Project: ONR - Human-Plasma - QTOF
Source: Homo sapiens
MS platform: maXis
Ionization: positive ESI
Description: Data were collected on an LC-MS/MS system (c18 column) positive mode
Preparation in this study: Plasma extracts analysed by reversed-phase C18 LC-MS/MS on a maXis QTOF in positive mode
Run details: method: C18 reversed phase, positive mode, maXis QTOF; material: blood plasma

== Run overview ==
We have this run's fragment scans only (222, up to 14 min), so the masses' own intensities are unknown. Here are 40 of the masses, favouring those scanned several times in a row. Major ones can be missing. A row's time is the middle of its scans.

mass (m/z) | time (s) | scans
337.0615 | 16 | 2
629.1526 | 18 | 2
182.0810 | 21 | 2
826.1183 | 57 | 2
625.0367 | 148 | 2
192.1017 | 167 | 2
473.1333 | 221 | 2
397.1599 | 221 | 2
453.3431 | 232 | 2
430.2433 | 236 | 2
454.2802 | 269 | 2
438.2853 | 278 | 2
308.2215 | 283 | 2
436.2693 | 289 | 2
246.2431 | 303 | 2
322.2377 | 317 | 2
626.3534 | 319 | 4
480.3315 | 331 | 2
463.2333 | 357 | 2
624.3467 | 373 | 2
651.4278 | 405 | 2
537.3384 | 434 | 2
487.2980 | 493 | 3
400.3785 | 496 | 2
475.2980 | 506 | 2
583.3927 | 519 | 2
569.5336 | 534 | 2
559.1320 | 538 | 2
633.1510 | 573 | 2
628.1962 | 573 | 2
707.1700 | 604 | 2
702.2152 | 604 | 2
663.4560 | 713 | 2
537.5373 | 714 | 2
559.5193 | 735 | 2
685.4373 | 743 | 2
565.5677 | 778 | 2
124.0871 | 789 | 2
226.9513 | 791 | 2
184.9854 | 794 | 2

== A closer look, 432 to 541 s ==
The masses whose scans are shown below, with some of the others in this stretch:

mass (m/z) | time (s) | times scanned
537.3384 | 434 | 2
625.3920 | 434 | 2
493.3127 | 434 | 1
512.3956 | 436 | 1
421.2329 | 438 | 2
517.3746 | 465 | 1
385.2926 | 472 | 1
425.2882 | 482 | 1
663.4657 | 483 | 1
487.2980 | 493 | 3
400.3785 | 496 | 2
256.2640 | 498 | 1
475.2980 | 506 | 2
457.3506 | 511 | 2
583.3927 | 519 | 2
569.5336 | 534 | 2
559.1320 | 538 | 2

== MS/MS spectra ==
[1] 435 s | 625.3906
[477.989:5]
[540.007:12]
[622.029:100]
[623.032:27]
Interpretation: Tentative composition C34H57O10+. This spectrum alone may not be enough to confirm it. Much of the strong signal is not assigned to this ion.

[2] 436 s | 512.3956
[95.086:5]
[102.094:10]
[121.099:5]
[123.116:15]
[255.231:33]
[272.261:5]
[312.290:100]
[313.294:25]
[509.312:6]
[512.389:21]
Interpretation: C29H54NO6+; most likely C29H53NO6 as [M+H]+. No structure assigned.
Fragment ions:
512.389 precursor
312.290 C19H38NO2+
255.231 C16H31O2+
123.116 C9H15+
95.086 C7H11+
Structure candidates for C29H53NO6 [M+H]+, most likely first:
CCCCCCCCCCCCCC(=O)OCCN1C(C)(C)CC(OC(=O)CCC(=O)O)CC1(C)C (in silico) (0.17)
something else (0.83)

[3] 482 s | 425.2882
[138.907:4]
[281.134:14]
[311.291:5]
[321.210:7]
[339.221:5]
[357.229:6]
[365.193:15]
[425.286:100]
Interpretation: Tentative composition C22H42NaO6+. This scan alone may not settle the call.

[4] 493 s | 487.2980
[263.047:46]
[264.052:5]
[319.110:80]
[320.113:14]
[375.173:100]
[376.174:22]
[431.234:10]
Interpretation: [M+H]+ of C29H43O4P; best candidate, uncertain: CC(C)(C)c1cc2c(c(C(C)(C)C)c1)OP(=O)(O)Oc1c(cc(C(C)(C)C)cc1C(C)(C)C)C2. Class: Organic phosphoric acids and derivatives.
Fragment ions:
431.234 C25H36O4P+ loss of C4H8
375.173 C21H28O4P+
319.110 C17H20O4P+
263.047 C13H12O4P+
Structure candidates for C29H43O4P [M+H]+, most likely first:
CC(C)(C)c1cc2c(c(C(C)(C)C)c1)OP(=O)(O)Oc1c(cc(C(C)(C)C)cc1C(C)(C)C)C2 (0.53)
CC(C)(C)c1ccc2c(C(C)(C)C)c1Cc1c(C(C)(C)C)ccc(c1C(C)(C)C)OP(=O)(O)O2 (0.04)
COP1(=O)Oc2c(cc(C(C)(C)C)cc2C(C)(C)C)-c2cc(C(C)(C)C)cc(C(C)(C)C)c2O1 (0.04)
CC(C)(C)c1cc2c(c(C(C)(C)C)c1)Cc1c(cc(C(C)(C)C)cc1C(C)(C)C)OP(=O)(O)O2 (0.04)
something else (0.35)

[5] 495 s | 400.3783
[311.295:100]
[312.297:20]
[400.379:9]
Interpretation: Tentatively 2-hydroxyethyl-dimethyl-(2-octadecanoyloxyethyl)azanium, CCCCCCCCCCCCCCCCCC(=O)OCC[N+](C)(C)CCO or a related isomer (C24H50NO3, [M]+).
Fragment ions:
400.379 precursor
311.295 C20H39O2+ loss of C4H11NO

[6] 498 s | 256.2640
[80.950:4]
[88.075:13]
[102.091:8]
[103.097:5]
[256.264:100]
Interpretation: C16H34NO+; most likely C16H33NO as [M+H]+. No structure assigned.
Fragment ions:
256.264 precursor
102.091 C5H12NO+
88.075 C4H10NO+
Structure candidates for C16H33NO [M+H]+, most likely first:
4-Dodecylmorpholine, CCCCCCCCCCCCN1CCOCC1 (0.35)
Palmitamide, CCCCCCCCCCCCCCCC(N)=O (0.14)
something else (0.51)

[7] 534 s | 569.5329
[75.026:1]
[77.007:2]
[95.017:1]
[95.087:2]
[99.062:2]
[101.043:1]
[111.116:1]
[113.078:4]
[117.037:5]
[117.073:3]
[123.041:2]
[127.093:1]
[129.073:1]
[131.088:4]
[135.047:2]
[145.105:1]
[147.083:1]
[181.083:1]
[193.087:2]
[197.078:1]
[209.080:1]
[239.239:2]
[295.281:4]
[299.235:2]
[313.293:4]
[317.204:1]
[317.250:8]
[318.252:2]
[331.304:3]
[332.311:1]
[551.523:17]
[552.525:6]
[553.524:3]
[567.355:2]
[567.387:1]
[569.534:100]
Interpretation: Precursor loses H2O to 551.523. Fragments with one fitting formula: 111.116 C8H15+, 95.087 C7H11+.

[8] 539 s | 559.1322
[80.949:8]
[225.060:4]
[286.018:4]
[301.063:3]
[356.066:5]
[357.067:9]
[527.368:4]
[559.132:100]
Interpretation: Likely siloxane background ion. This scan alone may not settle the call.

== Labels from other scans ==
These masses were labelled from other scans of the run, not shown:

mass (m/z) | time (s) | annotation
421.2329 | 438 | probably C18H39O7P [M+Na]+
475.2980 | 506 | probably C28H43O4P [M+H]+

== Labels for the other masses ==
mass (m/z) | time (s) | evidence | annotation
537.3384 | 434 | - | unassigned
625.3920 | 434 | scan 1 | tentatively C34H57O10+ (the spectrum may be mixed)
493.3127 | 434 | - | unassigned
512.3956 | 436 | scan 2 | probably C29H53NO6 [M+H]+
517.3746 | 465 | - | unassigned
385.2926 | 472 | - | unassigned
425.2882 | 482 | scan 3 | tentatively C22H42NaO6+
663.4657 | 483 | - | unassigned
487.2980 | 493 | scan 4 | tentatively CC(C)(C)c1cc2c(c(C(C)(C)C)c1)OP(=O)(O)Oc1c(cc(C(C)(C)C)cc1C(C)(C)C)C2, C29H43O4P [M+H]+, usually a lab contaminant
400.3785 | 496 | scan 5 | tentatively 2-hydroxyethyl-dimethyl-(2-octadecanoyloxyethyl)azanium or an isomer, C24H50NO3 [M]+, usually a lab contaminant
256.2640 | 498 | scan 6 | probably C16H33NO [M+H]+
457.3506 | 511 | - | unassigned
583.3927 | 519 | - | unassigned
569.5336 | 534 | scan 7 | unassigned
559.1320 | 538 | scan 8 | probably a siloxane background ion